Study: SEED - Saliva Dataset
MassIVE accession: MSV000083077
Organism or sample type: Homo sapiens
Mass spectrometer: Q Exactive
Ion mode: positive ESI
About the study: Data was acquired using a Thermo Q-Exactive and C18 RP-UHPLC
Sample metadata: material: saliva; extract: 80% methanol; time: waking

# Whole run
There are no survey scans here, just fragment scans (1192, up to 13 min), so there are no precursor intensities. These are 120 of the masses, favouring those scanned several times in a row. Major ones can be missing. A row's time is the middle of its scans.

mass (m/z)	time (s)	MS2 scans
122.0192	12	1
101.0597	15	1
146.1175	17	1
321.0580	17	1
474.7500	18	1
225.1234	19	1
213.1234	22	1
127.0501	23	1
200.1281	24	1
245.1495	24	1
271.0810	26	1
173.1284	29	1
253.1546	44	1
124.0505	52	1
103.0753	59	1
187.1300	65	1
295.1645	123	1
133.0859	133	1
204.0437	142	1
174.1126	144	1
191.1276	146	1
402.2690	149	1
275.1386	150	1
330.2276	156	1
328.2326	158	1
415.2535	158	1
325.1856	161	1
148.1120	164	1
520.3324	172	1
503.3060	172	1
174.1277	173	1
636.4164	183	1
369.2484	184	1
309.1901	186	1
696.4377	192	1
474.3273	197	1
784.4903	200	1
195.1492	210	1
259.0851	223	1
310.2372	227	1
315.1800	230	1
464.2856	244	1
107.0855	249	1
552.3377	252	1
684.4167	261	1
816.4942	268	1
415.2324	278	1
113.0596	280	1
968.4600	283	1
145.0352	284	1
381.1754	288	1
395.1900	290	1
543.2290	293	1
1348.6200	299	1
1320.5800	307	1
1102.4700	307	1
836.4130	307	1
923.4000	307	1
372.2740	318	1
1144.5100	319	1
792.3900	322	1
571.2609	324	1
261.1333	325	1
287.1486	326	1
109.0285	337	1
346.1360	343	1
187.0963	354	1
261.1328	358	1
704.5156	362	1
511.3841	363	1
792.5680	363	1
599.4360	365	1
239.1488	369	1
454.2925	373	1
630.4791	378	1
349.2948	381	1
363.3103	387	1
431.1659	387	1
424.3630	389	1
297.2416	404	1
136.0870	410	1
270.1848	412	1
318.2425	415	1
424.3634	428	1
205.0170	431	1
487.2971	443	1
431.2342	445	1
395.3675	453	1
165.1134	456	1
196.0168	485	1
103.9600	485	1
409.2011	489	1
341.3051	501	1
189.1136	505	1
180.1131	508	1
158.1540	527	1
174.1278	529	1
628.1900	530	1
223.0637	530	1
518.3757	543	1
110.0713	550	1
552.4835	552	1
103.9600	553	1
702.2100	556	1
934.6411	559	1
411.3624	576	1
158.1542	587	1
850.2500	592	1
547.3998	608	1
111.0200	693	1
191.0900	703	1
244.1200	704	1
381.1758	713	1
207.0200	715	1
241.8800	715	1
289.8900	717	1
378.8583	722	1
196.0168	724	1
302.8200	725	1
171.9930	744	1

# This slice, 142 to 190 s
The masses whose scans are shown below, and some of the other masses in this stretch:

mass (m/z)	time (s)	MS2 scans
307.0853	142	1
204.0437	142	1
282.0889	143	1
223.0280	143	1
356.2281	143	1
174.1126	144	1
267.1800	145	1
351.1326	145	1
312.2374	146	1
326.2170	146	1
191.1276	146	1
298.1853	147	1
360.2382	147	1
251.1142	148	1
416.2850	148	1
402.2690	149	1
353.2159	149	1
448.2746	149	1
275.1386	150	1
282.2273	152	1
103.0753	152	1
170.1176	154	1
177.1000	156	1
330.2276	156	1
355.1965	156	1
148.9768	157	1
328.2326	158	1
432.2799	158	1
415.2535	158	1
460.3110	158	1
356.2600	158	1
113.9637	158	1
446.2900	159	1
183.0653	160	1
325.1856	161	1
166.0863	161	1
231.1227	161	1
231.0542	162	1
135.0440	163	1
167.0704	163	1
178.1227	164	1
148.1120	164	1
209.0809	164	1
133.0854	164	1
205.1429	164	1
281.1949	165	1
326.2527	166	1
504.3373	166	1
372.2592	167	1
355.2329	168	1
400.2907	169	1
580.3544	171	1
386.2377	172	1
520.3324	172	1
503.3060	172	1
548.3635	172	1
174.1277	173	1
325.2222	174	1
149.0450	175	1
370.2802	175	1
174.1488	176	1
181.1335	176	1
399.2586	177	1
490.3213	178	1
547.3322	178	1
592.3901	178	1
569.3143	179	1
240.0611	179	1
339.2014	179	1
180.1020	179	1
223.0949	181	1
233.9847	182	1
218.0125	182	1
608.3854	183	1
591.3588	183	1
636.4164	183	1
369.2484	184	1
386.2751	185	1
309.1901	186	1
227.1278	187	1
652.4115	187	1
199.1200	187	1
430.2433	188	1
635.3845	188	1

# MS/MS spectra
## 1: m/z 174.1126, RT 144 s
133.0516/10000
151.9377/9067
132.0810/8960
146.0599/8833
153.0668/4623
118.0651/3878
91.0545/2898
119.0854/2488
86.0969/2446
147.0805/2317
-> Likely formula C8H15NO3 ([M+H]+, ion C8H16NO3+).

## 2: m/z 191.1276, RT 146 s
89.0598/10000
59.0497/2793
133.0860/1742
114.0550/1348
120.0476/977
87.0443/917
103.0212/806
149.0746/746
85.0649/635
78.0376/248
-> Ion formula C9H19O4+; adduct and structure open. Confidence 1.00.
Peaks:
  133.0860 = C6H13O3+ (loss of C3H6O)
  89.0598 = C4H9O2+
  87.0443 = C4H7O2+
  85.0649 = C5H9O+
  59.0497 = C3H7O+
Structure candidates for C9H18O4 [M+H]+, most likely first:
  0.14 2-[2-(2-prop-1-en-2-yloxyethoxy)ethoxy]ethanol, C=C(C)OCCOCCOCCO
  0.12 2,2-dimethyl-1,3,6,9-tetraoxacycloundecane, CC1(C)OCCOCCOCCO1
  0.04 2-methyl-1,4,7,10-tetraoxacyclododecane, CC1COCCOCCOCCO1
  0.70 other

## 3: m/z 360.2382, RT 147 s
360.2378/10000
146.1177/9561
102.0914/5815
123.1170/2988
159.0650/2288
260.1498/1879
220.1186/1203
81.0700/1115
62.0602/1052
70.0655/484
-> Ion formula C18H34NO6+; adduct and structure open. Confidence 0.99.
Peaks:
  360.2378 = precursor
  260.1498 = C12H22NO5+
  220.1186 = C9H18NO5+
  159.0650 = C7H11O4+
  146.1177 = C7H16NO2+
  123.1170 = C9H15+
  102.0914 = C5H12NO+
  81.0700 = C6H9+
  70.0655 = C4H8N+
  62.0602 = C2H8NO+

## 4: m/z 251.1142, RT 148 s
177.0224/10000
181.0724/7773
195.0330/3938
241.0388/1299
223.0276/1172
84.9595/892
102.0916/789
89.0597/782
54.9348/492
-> Low-mass fragments fit 102.0916 C5H12NO+, 89.0597 C4H9O2+.

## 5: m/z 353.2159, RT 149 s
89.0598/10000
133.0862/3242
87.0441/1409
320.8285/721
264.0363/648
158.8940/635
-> Ion formula C16H33O8+; adduct and structure open. Confidence 1.00.
Peaks:
  133.0862 = C6H13O3+
  89.0598 = C4H9O2+
  87.0441 = C4H7O2+
Structure candidates, most likely first:
  0.40 Octaethylene glycol, OCCOCCOCCOCCOCCOCCOCCOCCO as [M+H-H2O]+
  0.39 1,4,7,10,13,16,19,22-octaoxacyclotetracosane, C1COCCOCCOCCOCCOCCOCCOCCO1 as [M+H]+
  0.21 other

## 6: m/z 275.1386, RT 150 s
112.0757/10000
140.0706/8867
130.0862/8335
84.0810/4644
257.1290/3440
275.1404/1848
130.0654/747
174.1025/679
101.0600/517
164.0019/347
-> Likely formula C15H18N2O3 ([M+H]+, ion C15H19N2O3+). Confidence 0.96.
Peaks:
  275.1404 = precursor
  257.1290 = C15H17N2O2+ (loss of H2O)
  140.0706 = C7H10NO2+
  130.0862 = C6H12NO2+
  130.0654 = C9H8N+
  112.0757 = C6H10NO+
  101.0600 = C5H9O2+
  84.0810 = C5H10N+
Structure candidates for C15H18N2O3 [M+H]+, most likely first:
  0.10 O=C(O)CCCCNCC(=O)c1c[nH]c2ccccc12 (in silico)
  0.90 other

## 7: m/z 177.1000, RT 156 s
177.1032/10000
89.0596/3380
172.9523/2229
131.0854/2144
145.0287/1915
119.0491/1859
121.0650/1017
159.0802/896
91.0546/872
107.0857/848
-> Low-mass fragments fit 107.0857 C8H11+.

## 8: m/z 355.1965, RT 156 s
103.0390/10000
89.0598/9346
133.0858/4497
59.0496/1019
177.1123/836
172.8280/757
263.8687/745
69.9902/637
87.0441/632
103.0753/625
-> Likely formula C15H30O9 ([M+H]+, ion C15H31O9+). Confidence 0.95.
Peaks:
  177.1123 = C8H17O4+
  133.0858 = C6H13O3+
  103.0753 = C5H11O2+
  103.0390 = C4H7O3+
  89.0598 = C4H9O2+
  87.0441 = C4H7O2+
  59.0496 = C3H7O+

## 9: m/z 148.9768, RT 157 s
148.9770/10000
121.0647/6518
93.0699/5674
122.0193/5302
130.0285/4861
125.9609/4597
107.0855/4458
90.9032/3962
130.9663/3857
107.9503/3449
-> Likely iron adduct ion: FeC2H7NO3+. A better scan would help confirm this. Confidence 0.91.

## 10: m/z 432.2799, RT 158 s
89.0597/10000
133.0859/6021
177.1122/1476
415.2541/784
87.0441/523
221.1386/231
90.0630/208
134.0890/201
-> Likely Nonaethylene glycol, OCCOCCOCCOCCOCCOCCOCCOCCOCCO (C18H38O10, [M+NH4]+). Confidence 0.88.
Peaks:
  415.2541 = C18H39O10+ (loss of NH3)
  177.1122 = C8H17O4+ (*CCOCCOCCOCCO)
  133.0859 = C6H13O3+ (*CCOCCOCCO)
  89.0597 = C4H9O2+ (*CCOCCO)
  87.0441 = C4H7O2+
Structure candidates for C18H38O10 [M+NH4]+, most likely first:
  0.88 Nonaethylene glycol, OCCOCCOCCOCCOCCOCCOCCOCCOCCO
  0.12 other

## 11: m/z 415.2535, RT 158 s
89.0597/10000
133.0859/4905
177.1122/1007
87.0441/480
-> Appears at about the same time as scan 10, and together they fit one molecule, C18H38O10, as [M+NH4]+ there and [M+H]+ here. Level 3: C18H38O10 | [M+H]+ | Nonaethylene glycol or isomer | C(COCCOCCO)OCCOCCOCCOCCOCCOCCO. Belongs to Organooxygen compounds.
Peaks:
  177.1122 = C8H17O4+
  133.0859 = C6H13O3+
  89.0597 = C4H9O2+
  87.0441 = C4H7O2+

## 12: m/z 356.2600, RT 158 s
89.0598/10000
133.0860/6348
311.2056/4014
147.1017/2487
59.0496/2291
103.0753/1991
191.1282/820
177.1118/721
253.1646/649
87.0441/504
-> Low-mass fragments fit 147.1017 C7H15O3+, 133.0860 C6H13O3+, 103.0753 C5H11O2+, 89.0598 C4H9O2+, 87.0441 C4H7O2+, 59.0496 C3H7O+.

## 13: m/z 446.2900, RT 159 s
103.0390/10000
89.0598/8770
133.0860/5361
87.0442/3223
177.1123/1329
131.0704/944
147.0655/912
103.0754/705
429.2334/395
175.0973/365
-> Low-mass fragments fit 147.0655 C6H11O4+, 133.0860 C6H13O3+, 131.0704 C6H11O3+, 103.0754 C5H11O2+, 103.0390 C4H7O3+, 89.0598 C4H9O2+, 87.0442 C4H7O2+.

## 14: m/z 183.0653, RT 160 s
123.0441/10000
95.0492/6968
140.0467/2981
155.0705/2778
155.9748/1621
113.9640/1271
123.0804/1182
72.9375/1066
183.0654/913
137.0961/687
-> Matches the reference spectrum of Syringaldehyde. Formula C9H10O4, ion [M+H]+, structure COc1cc(C=O)cc(OC)c1O. Class: Phenols.
Peaks:
  183.0654 = precursor
  155.0705 = C8H11O3+ (loss of CO)
  140.0467 = C7H8O3+•
  123.0441 = C7H7O2+ (loss of C2H4O2)
  95.0492 = C6H7O+ (loss of C3H4O3)

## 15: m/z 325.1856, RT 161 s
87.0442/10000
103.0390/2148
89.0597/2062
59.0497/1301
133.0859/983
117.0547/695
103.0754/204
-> Likely formula C14H28O8 ([M+H]+, ion C14H29O8+). Confidence 0.99.
Peaks:
  133.0859 = C6H13O3+
  117.0547 = C5H9O3+
  103.0390 = C4H7O3+
  89.0597 = C4H9O2+
  87.0442 = C4H7O2+
  59.0497 = C3H7O+
Structure candidates for C14H28O8 [M+H]+, most likely first:
  0.18 formylmethyl hexaethylene glycol, O=CCOCCOCCOCCOCCOCCOCCO
  0.04 CCOC(=O)COCCOCCOCCOCCOCCO
  0.78 other

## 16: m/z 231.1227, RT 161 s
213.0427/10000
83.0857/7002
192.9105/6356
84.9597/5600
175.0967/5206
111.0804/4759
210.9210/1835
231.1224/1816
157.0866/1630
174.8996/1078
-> Ion formula C11H19O5+; adduct and structure open. A better scan would help confirm this.

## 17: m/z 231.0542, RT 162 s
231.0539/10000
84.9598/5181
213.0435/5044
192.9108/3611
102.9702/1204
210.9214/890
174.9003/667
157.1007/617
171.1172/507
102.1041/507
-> Precursor loses H2O to 213.0435.

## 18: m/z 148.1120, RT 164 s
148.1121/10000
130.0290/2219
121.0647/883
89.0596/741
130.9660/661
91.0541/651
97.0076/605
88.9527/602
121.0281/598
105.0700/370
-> Tentative composition C10H14N+.

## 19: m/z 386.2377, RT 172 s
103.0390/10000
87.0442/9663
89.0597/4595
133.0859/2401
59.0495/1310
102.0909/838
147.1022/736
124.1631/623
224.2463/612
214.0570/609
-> Likely formula C16H32O9 ([M+NH4]+, ion C16H36NO9+). Confidence 0.96. Class: Carboxylic acids and derivatives.
Peaks:
  147.1022 = C7H15O3+
  133.0859 = C6H13O3+
  103.0390 = C4H7O3+
  89.0597 = C4H9O2+
  87.0442 = C4H7O2+
  59.0495 = C3H7O+
Structure candidates for C16H32O9 [M+NH4]+, most likely first:
  0.50 COCCOCCOCCOCCOCCOCCOCC(=O)OC
  0.08 COCCOCCOCCOCCOCCOCCOCCC(=O)O
  0.42 other

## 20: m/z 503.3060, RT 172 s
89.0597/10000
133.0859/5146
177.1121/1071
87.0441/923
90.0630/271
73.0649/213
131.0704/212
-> Neutral formula C22H46O12 ([M+H]+); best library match undecaethylene glycol, SMILES OCCOCCOCCOCCOCCOCCOCCOCCOCCOCCOCCO.
Peaks:
  177.1121 = C8H17O4+ (*CCOCCOCCOCCO)
  133.0859 = C6H13O3+ (*CCOCCOCCO)
  131.0704 = C6H11O3+
  89.0597 = C4H9O2+ (*CCOCCO)
  87.0441 = C4H7O2+

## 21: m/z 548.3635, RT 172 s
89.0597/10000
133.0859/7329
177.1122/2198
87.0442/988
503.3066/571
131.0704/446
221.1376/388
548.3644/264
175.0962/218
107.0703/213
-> Likely formula C24H50O12 ([M+NH4]+, ion C24H54NO12+). Confidence 0.95.
Peaks:
  548.3644 = precursor
  503.3066 = C22H47O12+ (loss of C2H7N)
  177.1122 = C8H17O4+
  133.0859 = C6H13O3+
  131.0704 = C6H11O3+
  89.0597 = C4H9O2+
  87.0442 = C4H7O2+
Structure candidates for C24H50O12 [M+NH4]+, most likely first:
  0.13 CCOCCOCCOCCOCCOCCOCCOCCOCCOCCOCCOCCO (in silico)
  0.87 other

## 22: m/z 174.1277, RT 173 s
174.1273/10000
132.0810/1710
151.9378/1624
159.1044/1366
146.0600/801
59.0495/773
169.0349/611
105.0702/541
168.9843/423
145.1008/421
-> Likely formula C12H15N ([M+H]+, ion C12H16N+).

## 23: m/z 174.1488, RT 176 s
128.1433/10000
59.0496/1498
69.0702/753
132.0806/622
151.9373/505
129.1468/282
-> Likely formula C9H19NO2 ([M+H]+, ion C9H20NO2+). Confidence 0.99. Class: Carboxylic acids and derivatives.
Peaks:
  128.1433 = C8H18N+ (loss of CH2O2)
  69.0702 = C5H9+
  59.0496 = C3H7O+
Structure candidates for C9H19NO2 [M+H]+, most likely first:
  0.23 2-Aminononanoic acid, CCCCCCCC(N)C(=O)O
  0.77 other

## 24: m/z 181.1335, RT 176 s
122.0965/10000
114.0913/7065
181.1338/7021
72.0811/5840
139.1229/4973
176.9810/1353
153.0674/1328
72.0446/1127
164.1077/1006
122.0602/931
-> Ion formula C10H17N2O+; adduct and structure open. Confidence 1.00.
Peaks:
  181.1338 = precursor
  164.1077 = C10H14NO+ (loss of NH3)
  139.1229 = C8H15N2+ (loss of C2H2O)
  122.0965 = C8H12N+ (loss of C2H5NO)
  122.0602 = C7H8NO+ (loss of C3H9N)
  114.0913 = C6H12NO+ (loss of C4H5N)
  72.0811 = C4H10N+
  72.0446 = C3H6NO+

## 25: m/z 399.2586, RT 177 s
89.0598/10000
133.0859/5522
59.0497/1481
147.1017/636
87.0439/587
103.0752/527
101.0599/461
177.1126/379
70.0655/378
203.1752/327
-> Likely formula C18H38O9 ([M+H]+, ion C18H39O9+). Confidence 0.99. Class: Organooxygen compounds.
Peaks:
  147.1017 = C7H15O3+
  133.0859 = C6H13O3+
  103.0752 = C5H11O2+
  101.0599 = C5H9O2+
  89.0598 = C4H9O2+
  87.0439 = C4H7O2+
  59.0497 = C3H7O+

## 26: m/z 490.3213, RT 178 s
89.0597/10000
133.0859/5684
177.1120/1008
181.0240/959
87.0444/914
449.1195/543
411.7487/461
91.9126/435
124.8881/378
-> Likely formula C21H44O11 ([M+NH4]+, ion C21H48NO11+). Confidence 0.98. Class: Organooxygen compounds.
Peaks:
  177.1120 = C8H17O4+
  133.0859 = C6H13O3+
  89.0597 = C4H9O2+
  87.0444 = C4H7O2+

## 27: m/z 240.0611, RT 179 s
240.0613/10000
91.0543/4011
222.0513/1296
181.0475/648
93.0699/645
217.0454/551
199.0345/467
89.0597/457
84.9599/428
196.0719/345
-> Best formula C9H9N3O5 as [M+H]+; not identified further.
Peaks:
  240.0613 = precursor
  222.0513 = C9H8N3O4+ (loss of H2O)
  199.0345 = C7H7N2O5+ (loss of C2H3N)
  196.0719 = C8H10N3O3+ (loss of CO2)
  181.0475 = C7H7N3O3+•
  93.0699 = C7H9+
  91.0543 = C7H7+

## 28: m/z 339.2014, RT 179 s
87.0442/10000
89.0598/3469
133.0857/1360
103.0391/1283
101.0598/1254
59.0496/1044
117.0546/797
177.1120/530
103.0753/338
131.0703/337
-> Likely formula C15H30O8 ([M+H]+, ion C15H31O8+). Confidence 0.92.
Peaks:
  177.1120 = C8H17O4+
  133.0857 = C6H13O3+
  117.0546 = C5H9O3+
  103.0391 = C4H7O3+
  101.0598 = C5H9O2+
  89.0598 = C4H9O2+
  87.0442 = C4H7O2+
  59.0496 = C3H7O+
Structure candidates for C15H30O8 [M+H]+, most likely first:
  0.10 COCCOCCOCCOCCOCCOCCC(=O)OC
  0.04 CCOC(=O)COCCOCCOCCOCCOCCOC
  0.86 other

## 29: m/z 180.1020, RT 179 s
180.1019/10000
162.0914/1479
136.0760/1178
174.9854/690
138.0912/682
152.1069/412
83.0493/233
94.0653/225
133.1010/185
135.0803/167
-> Ion formula C10H14NO2+; adduct and structure open. Possibly formed in the source. Confidence 1.00.
Peaks:
  180.1019 = precursor
  162.0914 = C10H12NO+ (loss of H2O)
  152.1069 = C9H14NO+ (loss of CO)
  138.0912 = C8H12NO+ (loss of C2H2O)
  136.0760 = C8H10NO+ (loss of C2H4O)
  135.0803 = C9H11O+ (loss of CH3NO)
  94.0653 = C6H8N+ (loss of C4H6O2)
  83.0493 = C5H7O+ (loss of C5H7NO)

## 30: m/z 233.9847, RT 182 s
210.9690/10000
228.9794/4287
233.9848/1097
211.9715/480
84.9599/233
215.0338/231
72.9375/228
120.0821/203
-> Likely inorganic or metal-containing ion. Confidence 0.80.

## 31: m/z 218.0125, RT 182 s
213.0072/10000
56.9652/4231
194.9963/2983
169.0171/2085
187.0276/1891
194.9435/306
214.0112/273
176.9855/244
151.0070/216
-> Likely metal adduct ion. Confidence 0.81.

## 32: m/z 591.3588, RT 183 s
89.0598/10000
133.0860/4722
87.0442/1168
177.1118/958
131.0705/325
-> C26H54O14, seen as [M+H]+. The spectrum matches HO-PEG13-OH, OCCOCCOCCOCCOCCOCCOCCOCCOCCOCCOCCOCCOCCO (MSI level 2).
Peaks:
  177.1118 = C8H17O4+ (*CCOCCOCCOCCO)
  133.0860 = C6H13O3+ (*CCOCCOCCO)
  131.0705 = C6H11O3+
  89.0598 = C4H9O2+ (*CCOCCO)
  87.0442 = C4H7O2+

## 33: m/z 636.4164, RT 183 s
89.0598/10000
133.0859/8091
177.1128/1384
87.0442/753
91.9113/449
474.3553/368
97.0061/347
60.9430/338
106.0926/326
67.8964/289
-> Likely formula C28H58O14 ([M+NH4]+, ion C28H62NO14+). Confidence 0.92. Class: Organooxygen compounds.
Peaks:
  177.1128 = C8H17O4+
  133.0859 = C6H13O3+
  89.0598 = C4H9O2+
  87.0442 = C4H7O2+
Structure candidates for C28H58O14 [M+NH4]+, most likely first:
  0.19 CCOCCOCCOCCOCCOCCOCCOCCOCCOCCOCCOCCOCCOCCO
  0.13 OCCOCCOCCOCCOCCOCCOCCCCOCCOCCOCCOCCOCCOCCO (in silico)
  0.68 other

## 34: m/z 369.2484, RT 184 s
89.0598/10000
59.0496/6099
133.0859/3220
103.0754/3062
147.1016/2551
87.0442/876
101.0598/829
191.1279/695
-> Likely formula C17H36O8 ([M+H]+, ion C17H37O8+). Confidence 0.98. Class: Organooxygen compounds.
Peaks:
  191.1279 = C9H19O4+
  147.1016 = C7H15O3+
  133.0859 = C6H13O3+
  103.0754 = C5H11O2+
  101.0598 = C5H9O2+
  89.0598 = C4H9O2+
  87.0442 = C4H7O2+
  59.0496 = C3H7O+

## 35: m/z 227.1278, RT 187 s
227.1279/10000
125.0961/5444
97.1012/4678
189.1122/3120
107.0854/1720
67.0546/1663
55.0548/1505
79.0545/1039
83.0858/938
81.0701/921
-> Ion formula C12H19O4+; adduct and structure open. Confidence 1.00.
Peaks:
  227.1279 = precursor
  189.1122 = C9H17O4+ (loss of C3H2)
  125.0961 = C8H13O+
  107.0854 = C8H11+
  97.1012 = C7H13+
  83.0858 = C6H11+
  81.0701 = C6H9+
  79.0545 = C6H7+
  67.0546 = C5H7+
  55.0548 = C4H7+

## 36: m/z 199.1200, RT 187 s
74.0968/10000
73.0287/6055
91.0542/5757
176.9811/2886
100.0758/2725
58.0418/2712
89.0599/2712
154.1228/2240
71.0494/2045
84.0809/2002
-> Low-mass fragments fit 154.1228 C9H16NO+, 100.0758 C5H10NO+, 91.0542 C7H7+, 84.0809 C5H10N+, 74.0968 C4H12N+. Candidate ion formulas, none certain: C6H20N2O3P+, score 0.12.

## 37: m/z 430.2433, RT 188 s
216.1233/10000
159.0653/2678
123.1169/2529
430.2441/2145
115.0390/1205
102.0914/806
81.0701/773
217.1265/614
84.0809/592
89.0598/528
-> Ion formula C21H36NO8+; adduct and structure open. Confidence 0.99.
Peaks:
  430.2441 = precursor
  216.1233 = C10H18NO4+
  159.0653 = C7H11O4+
  123.1169 = C9H15+
  115.0390 = C5H7O3+
  102.0914 = C5H12NO+
  89.0598 = C4H9O2+
  84.0809 = C5H10N+
  81.0701 = C6H9+

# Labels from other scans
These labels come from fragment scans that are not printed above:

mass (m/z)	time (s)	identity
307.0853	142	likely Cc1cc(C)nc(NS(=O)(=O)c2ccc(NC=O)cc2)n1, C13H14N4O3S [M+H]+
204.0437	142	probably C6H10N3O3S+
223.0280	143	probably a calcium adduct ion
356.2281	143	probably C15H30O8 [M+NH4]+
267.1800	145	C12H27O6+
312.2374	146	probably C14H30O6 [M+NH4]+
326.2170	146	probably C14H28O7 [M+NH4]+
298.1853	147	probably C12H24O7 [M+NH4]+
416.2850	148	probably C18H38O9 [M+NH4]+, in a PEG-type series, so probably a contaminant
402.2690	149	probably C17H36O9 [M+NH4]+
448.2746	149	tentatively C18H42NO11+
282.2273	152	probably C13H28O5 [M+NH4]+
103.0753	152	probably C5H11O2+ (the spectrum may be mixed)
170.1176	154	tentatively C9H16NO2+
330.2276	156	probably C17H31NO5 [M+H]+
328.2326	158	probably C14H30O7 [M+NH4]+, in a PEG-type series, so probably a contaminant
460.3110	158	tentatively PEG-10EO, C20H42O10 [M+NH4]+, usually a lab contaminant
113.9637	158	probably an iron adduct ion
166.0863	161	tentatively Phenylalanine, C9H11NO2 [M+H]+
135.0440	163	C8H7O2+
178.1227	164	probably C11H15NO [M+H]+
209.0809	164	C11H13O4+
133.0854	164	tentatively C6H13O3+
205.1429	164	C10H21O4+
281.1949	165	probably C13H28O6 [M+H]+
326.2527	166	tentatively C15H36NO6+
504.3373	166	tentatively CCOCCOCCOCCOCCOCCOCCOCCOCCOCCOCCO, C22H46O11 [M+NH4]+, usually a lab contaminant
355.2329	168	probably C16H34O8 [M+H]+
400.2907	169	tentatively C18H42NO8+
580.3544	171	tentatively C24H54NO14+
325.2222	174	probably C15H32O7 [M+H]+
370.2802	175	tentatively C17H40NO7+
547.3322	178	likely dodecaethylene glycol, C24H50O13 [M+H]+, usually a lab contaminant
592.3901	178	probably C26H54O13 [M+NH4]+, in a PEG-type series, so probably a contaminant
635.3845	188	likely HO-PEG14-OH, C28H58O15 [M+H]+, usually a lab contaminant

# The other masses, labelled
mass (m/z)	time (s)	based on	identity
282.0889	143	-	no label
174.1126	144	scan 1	probably C8H15NO3 [M+H]+
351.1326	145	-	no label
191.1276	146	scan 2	C9H19O4+
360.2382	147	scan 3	C18H34NO6+
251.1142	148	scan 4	no label
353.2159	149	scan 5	C16H33O8+
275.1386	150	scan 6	probably C15H18N2O3 [M+H]+
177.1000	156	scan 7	no label
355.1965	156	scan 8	probably C15H30O9 [M+H]+
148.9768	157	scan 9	probably an iron adduct ion
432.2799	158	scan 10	likely Nonaethylene glycol, C18H38O10 [M+NH4]+, usually a lab contaminant
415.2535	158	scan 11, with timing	probably [M+H]+ of the molecule that gives 432.2799 (likely Nonaethylene glycol), usually a lab contaminant
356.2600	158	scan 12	no label
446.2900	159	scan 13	no label
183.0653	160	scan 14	putatively Syringaldehyde, C9H10O4 [M+H]+
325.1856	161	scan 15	probably C14H28O8 [M+H]+
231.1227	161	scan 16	probably C11H19O5+
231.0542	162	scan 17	no label
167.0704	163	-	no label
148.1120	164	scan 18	tentatively C10H14N+
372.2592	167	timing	probably [M+NH4]+ of the molecule that gives 355.2329 (C16H34O8)
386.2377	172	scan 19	probably C16H32O9 [M+NH4]+
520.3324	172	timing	probably [M+NH4]+ of the molecule that gives 503.3060 (putatively undecaethylene glycol), usually a lab contaminant
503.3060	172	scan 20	putatively undecaethylene glycol, C22H46O12 [M+H]+, usually a lab contaminant
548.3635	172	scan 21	probably C24H50O12 [M+NH4]+, in a PEG-type series, so probably a contaminant
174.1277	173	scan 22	probably C12H15N [M+H]+
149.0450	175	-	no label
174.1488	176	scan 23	probably C9H19NO2 [M+H]+
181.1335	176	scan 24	C10H17N2O+
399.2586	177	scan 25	probably C18H38O9 [M+H]+
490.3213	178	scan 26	probably C21H44O11 [M+NH4]+
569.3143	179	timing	probably [M+Na]+ of the molecule that gives 547.3322 (likely dodecaethylene glycol), usually a lab contaminant
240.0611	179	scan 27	probably C9H9N3O5 [M+H]+
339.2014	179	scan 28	probably C15H30O8 [M+H]+
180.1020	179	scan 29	C10H14NO2+
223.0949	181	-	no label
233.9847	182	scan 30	probably an inorganic or metal-containing ion
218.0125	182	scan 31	probably a metal adduct ion
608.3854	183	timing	probably [M+NH4]+ of the molecule that gives 591.3588 (putatively HO-PEG13-OH), usually a lab contaminant
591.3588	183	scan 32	putatively HO-PEG13-OH, C26H54O14 [M+H]+, usually a lab contaminant
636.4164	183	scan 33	probably C28H58O14 [M+NH4]+, in a PEG-type series, so probably a contaminant
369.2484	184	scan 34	probably C17H36O8 [M+H]+
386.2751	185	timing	probably [M+NH4]+ of the molecule that gives 369.2484 (C17H36O8)
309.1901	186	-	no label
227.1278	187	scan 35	C12H19O4+
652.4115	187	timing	probably [M+NH4]+ of the molecule that gives 635.3845 (likely HO-PEG14-OH), usually a lab contaminant
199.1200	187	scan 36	no label
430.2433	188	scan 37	C21H36NO8+

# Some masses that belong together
- At 158 s, 2 masses probably come from one molecule, likely Nonaethylene glycol (C18H38O10), usually a lab contaminant: 432.2799 [M+NH4]+ and 415.2535 [M+H]+.
- At 168 s, 2 masses probably come from one molecule, C16H34O8: 355.2329 [M+H]+ and 372.2592 [M+NH4]+.
- At 172 s, 2 masses probably come from one molecule, putatively undecaethylene glycol (C22H46O12), usually a lab contaminant: 503.3060 [M+H]+ and 520.3324 [M+NH4]+.
- At 178 s, 2 masses probably come from one molecule, likely dodecaethylene glycol (C24H50O13), usually a lab contaminant: 547.3322 [M+H]+ and 569.3143 [M+Na]+.
- At 183 s, 2 masses probably come from one molecule, putatively HO-PEG13-OH (C26H54O14), usually a lab contaminant: 591.3588 [M+H]+ and 608.3854 [M+NH4]+.
- At 184 s, 2 masses probably come from one molecule, C17H36O8: 369.2484 [M+H]+ and 386.2751 [M+NH4]+.
- At 188 s, 2 masses probably come from one molecule, likely HO-PEG14-OH (C28H58O15), usually a lab contaminant: 635.3845 [M+H]+ and 652.4115 [M+NH4]+.